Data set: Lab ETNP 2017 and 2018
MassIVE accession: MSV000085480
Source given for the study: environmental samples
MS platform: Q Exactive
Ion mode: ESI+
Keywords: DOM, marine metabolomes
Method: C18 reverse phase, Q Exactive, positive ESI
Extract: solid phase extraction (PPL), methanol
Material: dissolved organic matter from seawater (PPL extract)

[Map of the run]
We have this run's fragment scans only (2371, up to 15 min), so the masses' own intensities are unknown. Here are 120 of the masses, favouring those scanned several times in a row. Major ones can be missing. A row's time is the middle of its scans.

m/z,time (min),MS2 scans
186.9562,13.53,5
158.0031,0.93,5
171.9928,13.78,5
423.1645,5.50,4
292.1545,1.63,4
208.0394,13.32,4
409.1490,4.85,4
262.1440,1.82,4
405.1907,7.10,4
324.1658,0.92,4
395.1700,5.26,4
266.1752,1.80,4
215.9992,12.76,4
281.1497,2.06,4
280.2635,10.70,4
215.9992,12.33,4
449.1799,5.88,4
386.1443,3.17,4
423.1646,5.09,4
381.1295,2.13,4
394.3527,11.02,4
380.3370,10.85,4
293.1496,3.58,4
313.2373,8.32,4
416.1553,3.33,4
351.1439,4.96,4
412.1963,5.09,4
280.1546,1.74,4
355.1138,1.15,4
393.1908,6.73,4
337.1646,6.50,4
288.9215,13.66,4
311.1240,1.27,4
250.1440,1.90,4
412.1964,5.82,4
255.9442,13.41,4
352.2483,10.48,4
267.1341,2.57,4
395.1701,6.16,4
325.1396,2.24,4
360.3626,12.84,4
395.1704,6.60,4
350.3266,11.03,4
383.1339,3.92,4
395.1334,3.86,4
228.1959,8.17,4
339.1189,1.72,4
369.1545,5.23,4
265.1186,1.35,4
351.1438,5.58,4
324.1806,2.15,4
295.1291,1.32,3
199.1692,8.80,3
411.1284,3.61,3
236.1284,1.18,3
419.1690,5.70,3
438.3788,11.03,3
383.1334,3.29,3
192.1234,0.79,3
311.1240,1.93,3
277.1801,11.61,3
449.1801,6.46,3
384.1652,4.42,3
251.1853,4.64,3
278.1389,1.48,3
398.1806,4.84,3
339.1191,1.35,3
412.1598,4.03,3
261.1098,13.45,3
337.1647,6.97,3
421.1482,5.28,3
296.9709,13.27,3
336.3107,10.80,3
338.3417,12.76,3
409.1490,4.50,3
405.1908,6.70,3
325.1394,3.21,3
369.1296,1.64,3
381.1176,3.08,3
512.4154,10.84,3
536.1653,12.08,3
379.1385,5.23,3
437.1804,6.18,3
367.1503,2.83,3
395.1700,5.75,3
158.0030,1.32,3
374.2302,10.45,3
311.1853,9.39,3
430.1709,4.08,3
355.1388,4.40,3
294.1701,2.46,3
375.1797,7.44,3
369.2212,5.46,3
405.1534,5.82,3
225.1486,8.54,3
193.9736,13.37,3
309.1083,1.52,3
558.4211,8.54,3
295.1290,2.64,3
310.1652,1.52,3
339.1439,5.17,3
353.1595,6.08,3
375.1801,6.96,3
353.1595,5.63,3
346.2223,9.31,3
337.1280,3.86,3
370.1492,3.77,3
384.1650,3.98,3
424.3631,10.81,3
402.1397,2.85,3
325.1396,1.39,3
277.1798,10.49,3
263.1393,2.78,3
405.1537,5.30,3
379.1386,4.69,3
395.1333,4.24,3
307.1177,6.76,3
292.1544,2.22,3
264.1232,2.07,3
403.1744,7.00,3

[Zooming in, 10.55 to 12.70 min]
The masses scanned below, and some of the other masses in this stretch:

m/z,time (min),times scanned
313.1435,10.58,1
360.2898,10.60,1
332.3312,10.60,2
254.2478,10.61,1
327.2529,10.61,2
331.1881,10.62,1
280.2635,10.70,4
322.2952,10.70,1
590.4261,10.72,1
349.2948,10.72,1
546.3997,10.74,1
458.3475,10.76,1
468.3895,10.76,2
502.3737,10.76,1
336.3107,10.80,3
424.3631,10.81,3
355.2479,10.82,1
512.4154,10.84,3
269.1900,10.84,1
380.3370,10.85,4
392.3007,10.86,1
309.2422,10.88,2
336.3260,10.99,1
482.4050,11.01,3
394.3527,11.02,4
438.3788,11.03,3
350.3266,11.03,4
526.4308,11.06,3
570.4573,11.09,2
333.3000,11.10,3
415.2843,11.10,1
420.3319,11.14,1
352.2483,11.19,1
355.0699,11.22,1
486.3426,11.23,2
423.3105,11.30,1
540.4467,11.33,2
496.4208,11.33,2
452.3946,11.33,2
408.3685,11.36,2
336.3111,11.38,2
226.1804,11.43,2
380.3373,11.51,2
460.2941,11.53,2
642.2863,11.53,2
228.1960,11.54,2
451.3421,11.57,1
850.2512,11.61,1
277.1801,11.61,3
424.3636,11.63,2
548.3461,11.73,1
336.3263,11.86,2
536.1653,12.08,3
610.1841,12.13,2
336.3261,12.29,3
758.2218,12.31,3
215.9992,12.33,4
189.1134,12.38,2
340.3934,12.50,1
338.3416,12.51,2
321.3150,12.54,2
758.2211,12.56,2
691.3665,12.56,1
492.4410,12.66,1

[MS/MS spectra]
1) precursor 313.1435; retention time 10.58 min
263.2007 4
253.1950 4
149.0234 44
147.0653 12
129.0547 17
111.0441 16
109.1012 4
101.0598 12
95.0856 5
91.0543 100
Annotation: [M+H]+ of C19H20O4; probably Benzyl butyl phthalate, CCCCOC(=O)c1ccccc1C(=O)OCc1ccccc1 or a near isomer. Class: Benzene and substituted derivatives.
Peak formulas, by exact mass: m/z 149.0234 C8H5O3+ | m/z 147.0653 C6H11O4+ | m/z 129.0547 C6H9O3+ | m/z 111.0441 C6H7O2+ | m/z 101.0598 C5H9O2+ | m/z 95.0856 C7H11+ | m/z 91.0543 C7H7+

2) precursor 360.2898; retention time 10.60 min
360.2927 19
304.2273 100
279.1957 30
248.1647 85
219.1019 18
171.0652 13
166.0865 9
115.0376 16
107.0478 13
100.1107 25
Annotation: Losses from the precursor: C4H8 to 304.2273. Low-mass fragments fit 166.0865 C9H12NO2+.

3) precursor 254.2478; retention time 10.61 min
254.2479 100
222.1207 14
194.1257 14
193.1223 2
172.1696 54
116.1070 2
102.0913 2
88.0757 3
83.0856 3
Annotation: Likely formula C16H31NO ([M+H]+, ion C16H32NO+).
Peak formulas, by exact mass: m/z 254.2479 C16H32NO+ (precursor) | m/z 172.1696 C10H22NO+ (C6H10 lost) | m/z 88.0757 C4H10NO+ | m/z 83.0856 C6H11+

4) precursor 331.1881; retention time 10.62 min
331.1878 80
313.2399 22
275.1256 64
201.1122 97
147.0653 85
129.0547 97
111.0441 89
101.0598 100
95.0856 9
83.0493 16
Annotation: Ion formula probably C18H28NaO4+. A better scan would help confirm this.
Peak formulas, by exact mass: m/z 331.1878 C18H28NaO4+ (precursor) | m/z 275.1256 C14H20NaO4+ (C4H8 lost) | m/z 201.1122 C10H17O4+ | m/z 147.0653 C6H11O4+ | m/z 129.0547 C6H9O3+ | m/z 111.0441 C6H7O2+ | m/z 101.0598 C5H9O2+ | m/z 95.0856 C7H11+ | m/z 83.0493 C5H7O+

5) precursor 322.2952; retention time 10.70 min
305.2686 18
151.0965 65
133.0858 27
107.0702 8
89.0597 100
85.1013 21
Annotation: [M+NH4]+ of C17H36O4; a weak lead is 2-[2-(2-undecoxyethoxy)ethoxy]ethanol, CCCCCCCCCCCOCCOCCOCCO or something close to it. Class: Organooxygen compounds.
Peak formulas, by exact mass: m/z 305.2686 C17H37O4+ (NH3 lost) | m/z 151.0965 C6H15O4+ | m/z 107.0702 C4H11O3+ | m/z 85.1013 C6H13+

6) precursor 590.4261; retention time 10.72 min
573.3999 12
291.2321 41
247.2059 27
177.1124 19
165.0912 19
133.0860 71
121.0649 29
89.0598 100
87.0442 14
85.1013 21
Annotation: [M+NH4]+ of C31H56O9; a weak lead is CCCCCCCCCc1ccc(OCCOCCOCCOCCOCCOCCOCCOCCO)cc1 or something close to it.
Ranked candidates for C31H56O9 [M+NH4]+: CCCCCCCCCc1ccc(OCCOCCOCCOCCOCCOCCOCCOCCO)cc1 (0.30) | CCCCCCC(C)(C)c1ccc(OCCOCCOCCOCCOCCOCCOCCOCCO)cc1 (0.20) | something else (0.50)
Peak formulas, by exact mass: m/z 573.3999 C31H57O9+ (NH3 lost) | m/z 291.2321 C19H31O2+ | m/z 247.2059 C17H27O+ | m/z 165.0912 C10H13O2+ | m/z 121.0649 C8H9O+ | m/z 87.0442 C4H7O2+ | m/z 85.1013 C6H13+

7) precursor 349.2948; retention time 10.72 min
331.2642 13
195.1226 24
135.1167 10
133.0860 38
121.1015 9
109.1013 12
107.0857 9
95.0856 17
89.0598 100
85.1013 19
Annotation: [M+H]+ of C19H40O5; a weak lead is 2-[2-[2-(2-undecoxyethoxy)ethoxy]ethoxy]ethanol, CCCCCCCCCCCOCCOCCOCCOCCO or something close to it. Class: Organooxygen compounds.
Peak formulas, by exact mass: m/z 195.1226 C8H19O5+ | m/z 135.1167 C10H15+ | m/z 121.1015 C9H13+ | m/z 109.1013 C8H13+ | m/z 107.0857 C8H11+ | m/z 95.0856 C7H11+ | m/z 85.1013 C6H13+

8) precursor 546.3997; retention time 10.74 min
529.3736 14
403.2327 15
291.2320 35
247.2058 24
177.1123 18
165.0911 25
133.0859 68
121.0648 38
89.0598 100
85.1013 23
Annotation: [M+NH4]+ of C29H52O8; a weak lead is CCCCCCCCCc1ccc(OCCOCCOCCOCCOCCOCCOCCO)cc1 or something close to it. Class: Benzene and substituted derivatives.
Ranked candidates for C29H52O8 [M+NH4]+: CCCCCCCCCc1ccc(OCCOCCOCCOCCOCCOCCOCCO)cc1 (0.22) | CCCCCCC(C)(C)c1ccc(OCCOCCOCCOCCOCCOCCOCCO)cc1 (0.18) | something else (0.60)
Peak formulas, by exact mass: m/z 529.3736 C29H53O8+ (NH3 lost) | m/z 403.2327 C20H35O8+ | m/z 291.2320 C19H31O2+ | m/z 247.2058 C17H27O+ | m/z 165.0911 C10H13O2+ | m/z 121.0648 C8H9O+ | m/z 85.1013 C6H13+

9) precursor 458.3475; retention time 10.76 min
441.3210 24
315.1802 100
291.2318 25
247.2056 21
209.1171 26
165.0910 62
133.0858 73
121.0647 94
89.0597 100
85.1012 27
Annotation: Likely formula C25H44O6 ([M+NH4]+, ion C25H48NO6+).
Ranked candidates for C25H44O6 [M+NH4]+: CCCCCCC(C)(C)c1ccc(OCCOCCOCCOCCOCCO)cc1 (0.28) | CCCCCCCCCc1ccc(OCCOCCOCCOCCOCCO)cc1 (0.14) | something else (0.58)
Peak formulas, by exact mass: m/z 441.3210 C25H45O6+ (NH3 lost) | m/z 315.1802 C16H27O6+ | m/z 247.2056 C17H27O+ | m/z 209.1171 C12H17O3+ | m/z 165.0910 C10H13O2+ | m/z 121.0647 C8H9O+ | m/z 85.1012 C6H13+

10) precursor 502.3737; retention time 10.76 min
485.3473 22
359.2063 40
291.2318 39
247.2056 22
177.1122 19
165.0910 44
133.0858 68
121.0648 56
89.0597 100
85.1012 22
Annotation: Likely formula C27H48O7 ([M+NH4]+, ion C27H52NO7+). Class: Benzene and substituted derivatives.
Ranked candidates for C27H48O7 [M+NH4]+: CCCCCCC(C)(C)c1ccc(OCCOCCOCCOCCOCCOCCO)cc1 (0.21) | CCCCCCCCCc1ccc(OCCOCCOCCOCCOCCOCCO)cc1 (0.14) | something else (0.65)
Peak formulas, by exact mass: m/z 485.3473 C27H49O7+ (NH3 lost) | m/z 359.2063 C18H31O7+ | m/z 247.2056 C17H27O+ | m/z 165.0910 C10H13O2+ | m/z 121.0648 C8H9O+ | m/z 85.1012 C6H13+

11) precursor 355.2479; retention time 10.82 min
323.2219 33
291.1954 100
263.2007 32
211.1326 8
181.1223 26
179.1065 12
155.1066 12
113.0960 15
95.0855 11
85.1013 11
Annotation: Likely formula C20H34O5 ([M+H]+, ion C20H35O5+).
Peak formulas, by exact mass: m/z 323.2219 C19H31O4+ (CH4O lost) | m/z 291.1954 C18H27O3+ | m/z 263.2007 C17H27O2+ (C3H8O3 lost) | m/z 211.1326 C12H19O3+ | m/z 181.1223 C11H17O2+ | m/z 179.1065 C11H15O2+ | m/z 155.1066 C9H15O2+ | m/z 113.0960 C7H13O+ | m/z 95.0855 C7H11+ | m/z 85.1013 C6H13+

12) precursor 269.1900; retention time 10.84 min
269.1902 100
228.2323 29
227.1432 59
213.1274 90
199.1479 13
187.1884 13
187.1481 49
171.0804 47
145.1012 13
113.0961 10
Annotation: Ion formula C19H25O+; adduct and structure open.
Peak formulas, by exact mass: m/z 269.1902 C19H25O+ (precursor) | m/z 227.1432 C16H19O+ (C3H6 lost) | m/z 213.1274 C15H17O+ (C4H8 lost) | m/z 199.1479 C15H19+ (C4H6O lost) | m/z 187.1481 C14H19+ (C5H6O lost) | m/z 171.0804 C12H11O+ (C7H14 lost) | m/z 145.1012 C11H13+ | m/z 113.0961 C7H13O+

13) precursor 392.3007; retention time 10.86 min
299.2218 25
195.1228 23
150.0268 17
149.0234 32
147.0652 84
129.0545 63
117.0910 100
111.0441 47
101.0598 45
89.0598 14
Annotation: Ion formula probably C20H42NO6+.
Ranked candidates for C20H38O6 [M+NH4]+: bis(3-hydroxyheptyl) hexanedioate, CCCCC(O)CCOC(=O)CCCCC(=O)OCCC(O)CCCC (0.04) | bis(5-hydroxyheptyl) hexanedioate, CCC(O)CCCCOC(=O)CCCCC(=O)OCCCCC(O)CC (0.04) | bis(4-hydroxyheptyl) hexanedioate, CCCC(O)CCCOC(=O)CCCCC(=O)OCCCC(O)CCC (0.04) | something else (0.88)
Peak formulas, by exact mass: m/z 299.2218 C17H31O4+ | m/z 195.1228 C8H19O5+ | m/z 147.0652 C6H11O4+ | m/z 129.0545 C6H9O3+ | m/z 117.0910 C6H13O2+ | m/z 111.0441 C6H7O2+ | m/z 101.0598 C5H9O2+ | m/z 89.0598 C4H9O2+

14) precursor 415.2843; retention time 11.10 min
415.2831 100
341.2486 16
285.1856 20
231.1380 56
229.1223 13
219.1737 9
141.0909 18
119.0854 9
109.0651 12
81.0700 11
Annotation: Ion formula C26H39O4+; adduct and structure open.
Peak formulas, by exact mass: m/z 415.2831 C26H39O4+ (precursor) | m/z 341.2486 C23H33O2+ (C3H6O2 lost) | m/z 285.1856 C19H25O2+ | m/z 231.1380 C15H19O2+ | m/z 229.1223 C15H17O2+ | m/z 219.1737 C15H23O+ | m/z 141.0909 C8H13O2+ | m/z 119.0854 C9H11+ | m/z 109.0651 C7H9O+ | m/z 81.0700 C6H9+

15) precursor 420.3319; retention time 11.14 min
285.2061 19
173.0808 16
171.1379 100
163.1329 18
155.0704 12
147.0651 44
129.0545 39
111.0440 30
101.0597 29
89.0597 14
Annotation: Likely formula C22H42O6 ([M+NH4]+, ion C22H46NO6+).
Peak formulas, by exact mass: m/z 173.0808 C8H13O4+ | m/z 171.1379 C10H19O2+ | m/z 163.1329 C8H19O3+ | m/z 155.0704 C8H11O3+ | m/z 147.0651 C6H11O4+ | m/z 129.0545 C6H9O3+ | m/z 111.0440 C6H7O2+ | m/z 101.0597 C5H9O2+

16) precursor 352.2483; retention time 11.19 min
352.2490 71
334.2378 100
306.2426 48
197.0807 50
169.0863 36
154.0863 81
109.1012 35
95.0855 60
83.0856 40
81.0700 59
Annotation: Ion formula C20H34NO4+; adduct and structure open. A better scan would help confirm this.
Peak formulas, by exact mass: m/z 352.2490 C20H34NO4+ (precursor) | m/z 334.2378 C20H32NO3+ (H2O lost) | m/z 306.2426 C19H32NO2+ (CH2O2 lost) | m/z 197.0807 C10H13O4+ | m/z 169.0863 C9H13O3+ | m/z 154.0863 C8H12NO2+ | m/z 109.1012 C8H13+ | m/z 95.0855 C7H11+ | m/z 83.0856 C6H11+ | m/z 81.0700 C6H9+

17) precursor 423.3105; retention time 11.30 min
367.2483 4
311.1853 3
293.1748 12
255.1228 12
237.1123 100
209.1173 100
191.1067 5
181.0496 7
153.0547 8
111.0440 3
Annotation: Ion formula C25H43O5+; adduct and structure open.
Peak formulas, by exact mass: m/z 293.1748 C17H25O4+ | m/z 255.1228 C13H19O5+ | m/z 237.1123 C13H17O4+ | m/z 209.1173 C12H17O3+ | m/z 191.1067 C12H15O2+ | m/z 181.0496 C9H9O4+ | m/z 153.0547 C8H9O3+

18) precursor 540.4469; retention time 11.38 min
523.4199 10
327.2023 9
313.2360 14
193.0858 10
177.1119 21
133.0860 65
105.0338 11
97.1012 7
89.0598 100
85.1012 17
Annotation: Likely formula C28H58O8 ([M+NH4]+, ion C28H62NO8+). Class: Organooxygen compounds.
Ranked candidates for C28H58O8 [M+NH4]+: CCCCCCCCCCCCCCOCCOCCOCCOCCOCCOCCOCCO (0.52) | something else (0.48)
Peak formulas, by exact mass: m/z 523.4199 C28H59O8+ (NH3 lost) | m/z 327.2023 C14H31O8+ | m/z 193.0858 C11H13O3+ | m/z 105.0338 C7H5O+ | m/z 97.1012 C7H13+ | m/z 85.1012 C6H13+

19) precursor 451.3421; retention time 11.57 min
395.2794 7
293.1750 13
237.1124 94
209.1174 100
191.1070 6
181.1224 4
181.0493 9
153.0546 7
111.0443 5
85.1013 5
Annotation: Level 4: C27H47O5+.
Peak formulas, by exact mass: m/z 395.2794 C23H39O5+ (C4H8 lost) | m/z 293.1750 C17H25O4+ | m/z 237.1124 C13H17O4+ | m/z 209.1174 C12H17O3+ | m/z 191.1070 C12H15O2+ | m/z 181.0493 C9H9O4+ | m/z 153.0546 C8H9O3+ | m/z 111.0443 C6H7O2+ | m/z 85.1013 C6H13+

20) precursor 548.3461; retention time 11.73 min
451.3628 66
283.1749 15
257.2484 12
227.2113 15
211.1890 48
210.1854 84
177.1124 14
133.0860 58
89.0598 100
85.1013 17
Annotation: Ion formula C24H54NO10S+; adduct and structure open. Class: Organic sulfuric acids and derivatives.
Peak formulas, by exact mass: m/z 451.3628 C24H51O7+ (H3NO3S lost) | m/z 283.1749 C12H27O7+ | m/z 257.2484 C16H33O2+ | m/z 210.1854 C13H24NO+ | m/z 177.1124 C8H17O4+ | m/z 133.0860 C6H13O3+ | m/z 89.0598 C4H9O2+ | m/z 85.1013 C6H13+

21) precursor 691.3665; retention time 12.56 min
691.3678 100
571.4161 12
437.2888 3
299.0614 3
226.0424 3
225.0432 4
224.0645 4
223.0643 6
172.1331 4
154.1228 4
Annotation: Low-mass fragments fit 172.1331 C9H18NO2+, 154.1228 C9H16NO+.

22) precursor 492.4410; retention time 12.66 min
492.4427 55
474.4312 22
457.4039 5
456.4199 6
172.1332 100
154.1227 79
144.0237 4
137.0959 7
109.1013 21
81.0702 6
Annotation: Ion formula probably C31H58NO3+.
Peak formulas, by exact mass: m/z 492.4427 C31H58NO3+ (precursor) | m/z 474.4312 C31H56NO2+ (H2O lost) | m/z 457.4039 C31H53O2+ (H2O + NH3 lost) | m/z 456.4199 C31H54NO+ (2 H2O lost) | m/z 172.1332 C9H18NO2+ | m/z 154.1227 C9H16NO+ | m/z 137.0959 C9H13O+ | m/z 109.1013 C8H13+ | m/z 81.0702 C6H9+

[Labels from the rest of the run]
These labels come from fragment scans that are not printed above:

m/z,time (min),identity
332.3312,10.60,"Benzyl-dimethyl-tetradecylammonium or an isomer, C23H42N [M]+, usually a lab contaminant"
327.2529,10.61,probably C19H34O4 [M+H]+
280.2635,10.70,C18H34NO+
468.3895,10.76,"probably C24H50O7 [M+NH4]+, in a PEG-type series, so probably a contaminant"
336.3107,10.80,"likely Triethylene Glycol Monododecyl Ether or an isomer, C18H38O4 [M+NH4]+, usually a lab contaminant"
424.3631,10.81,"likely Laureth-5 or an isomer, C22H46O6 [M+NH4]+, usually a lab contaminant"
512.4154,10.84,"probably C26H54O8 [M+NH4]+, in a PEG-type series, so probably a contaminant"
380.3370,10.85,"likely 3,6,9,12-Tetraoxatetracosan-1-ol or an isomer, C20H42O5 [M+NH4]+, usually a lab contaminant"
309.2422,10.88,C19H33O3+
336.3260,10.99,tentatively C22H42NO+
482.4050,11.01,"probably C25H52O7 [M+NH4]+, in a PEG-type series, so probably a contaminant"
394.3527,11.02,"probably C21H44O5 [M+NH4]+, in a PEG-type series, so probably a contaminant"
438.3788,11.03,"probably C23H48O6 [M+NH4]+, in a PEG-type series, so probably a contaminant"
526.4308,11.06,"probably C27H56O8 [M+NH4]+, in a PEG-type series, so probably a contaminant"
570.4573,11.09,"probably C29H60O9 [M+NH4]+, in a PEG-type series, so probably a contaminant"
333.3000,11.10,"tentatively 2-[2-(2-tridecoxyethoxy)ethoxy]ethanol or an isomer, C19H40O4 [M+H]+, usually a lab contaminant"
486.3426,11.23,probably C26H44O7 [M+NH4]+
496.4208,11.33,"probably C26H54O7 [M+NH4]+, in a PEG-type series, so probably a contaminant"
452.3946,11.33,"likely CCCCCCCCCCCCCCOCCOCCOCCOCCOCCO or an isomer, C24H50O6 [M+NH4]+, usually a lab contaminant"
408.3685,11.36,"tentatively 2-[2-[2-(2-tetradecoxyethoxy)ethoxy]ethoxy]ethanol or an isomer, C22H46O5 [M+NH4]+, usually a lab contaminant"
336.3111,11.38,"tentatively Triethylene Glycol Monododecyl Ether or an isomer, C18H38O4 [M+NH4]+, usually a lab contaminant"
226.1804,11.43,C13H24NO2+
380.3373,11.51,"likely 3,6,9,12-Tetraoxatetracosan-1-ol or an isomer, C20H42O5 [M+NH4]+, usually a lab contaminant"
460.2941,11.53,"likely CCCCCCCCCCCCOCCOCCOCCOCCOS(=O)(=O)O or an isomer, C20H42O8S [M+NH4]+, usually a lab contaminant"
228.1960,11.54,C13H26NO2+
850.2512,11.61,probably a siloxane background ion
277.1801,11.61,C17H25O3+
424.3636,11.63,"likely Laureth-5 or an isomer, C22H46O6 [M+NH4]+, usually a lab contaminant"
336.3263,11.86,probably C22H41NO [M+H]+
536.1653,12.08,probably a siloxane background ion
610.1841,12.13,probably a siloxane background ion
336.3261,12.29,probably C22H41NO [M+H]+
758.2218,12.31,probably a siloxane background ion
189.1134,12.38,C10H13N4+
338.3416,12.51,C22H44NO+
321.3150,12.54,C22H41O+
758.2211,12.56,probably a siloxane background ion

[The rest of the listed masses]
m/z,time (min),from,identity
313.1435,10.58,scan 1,"likely Benzyl butyl phthalate or an isomer, C19H20O4 [M+H]+, usually a lab contaminant"
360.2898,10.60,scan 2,unknown
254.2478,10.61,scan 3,probably C16H31NO [M+H]+
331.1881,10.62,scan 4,tentatively C18H28NaO4+
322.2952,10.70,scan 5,"tentatively 2-[2-(2-undecoxyethoxy)ethoxy]ethanol or an isomer, C17H36O4 [M+NH4]+, usually a lab contaminant"
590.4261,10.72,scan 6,"tentatively CCCCCCCCCc1ccc(OCCOCCOCCOCCOCCOCCOCCOCCO)cc1 or an isomer, C31H56O9 [M+NH4]+, usually a lab contaminant"
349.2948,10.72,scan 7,"tentatively 2-[2-[2-(2-undecoxyethoxy)ethoxy]ethoxy]ethanol or an isomer, C19H40O5 [M+H]+, usually a lab contaminant"
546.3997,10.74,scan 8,"tentatively CCCCCCCCCc1ccc(OCCOCCOCCOCCOCCOCCOCCO)cc1 or an isomer, C29H52O8 [M+NH4]+, usually a lab contaminant"
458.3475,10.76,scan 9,"probably C25H44O6 [M+NH4]+, in a PEG-type series, so probably a contaminant"
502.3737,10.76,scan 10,"probably C27H48O7 [M+NH4]+, in a PEG-type series, so probably a contaminant"
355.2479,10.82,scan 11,probably C20H34O5 [M+H]+
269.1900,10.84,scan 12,C19H25O+
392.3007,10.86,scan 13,tentatively C20H42NO6+
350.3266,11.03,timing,"probably [M+NH4]+ of the molecule that gives 333.3000 (tentatively 2-[2-(2-tridecoxyethoxy)ethoxy]ethanol or an isomer), usually a lab contaminant"
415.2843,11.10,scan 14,C26H39O4+
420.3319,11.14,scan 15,probably C22H42O6 [M+NH4]+
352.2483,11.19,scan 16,probably C20H34NO4+
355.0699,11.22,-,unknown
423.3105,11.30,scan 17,C25H43O5+
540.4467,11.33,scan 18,"probably C28H58O8 [M+NH4]+, in a PEG-type series, so probably a contaminant"
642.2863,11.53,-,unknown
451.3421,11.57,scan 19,C27H47O5+
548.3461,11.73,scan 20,C24H54NO10S+
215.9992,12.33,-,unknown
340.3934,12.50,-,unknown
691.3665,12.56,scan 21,unknown
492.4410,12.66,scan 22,tentatively C31H58NO3+

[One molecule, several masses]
- At 11.10 min, 2 masses probably come from one molecule, tentatively 2-[2-(2-tridecoxyethoxy)ethoxy]ethanol or an isomer (C19H40O4), usually a lab contaminant: 333.3000 [M+H]+ and 350.3266 [M+NH4]+.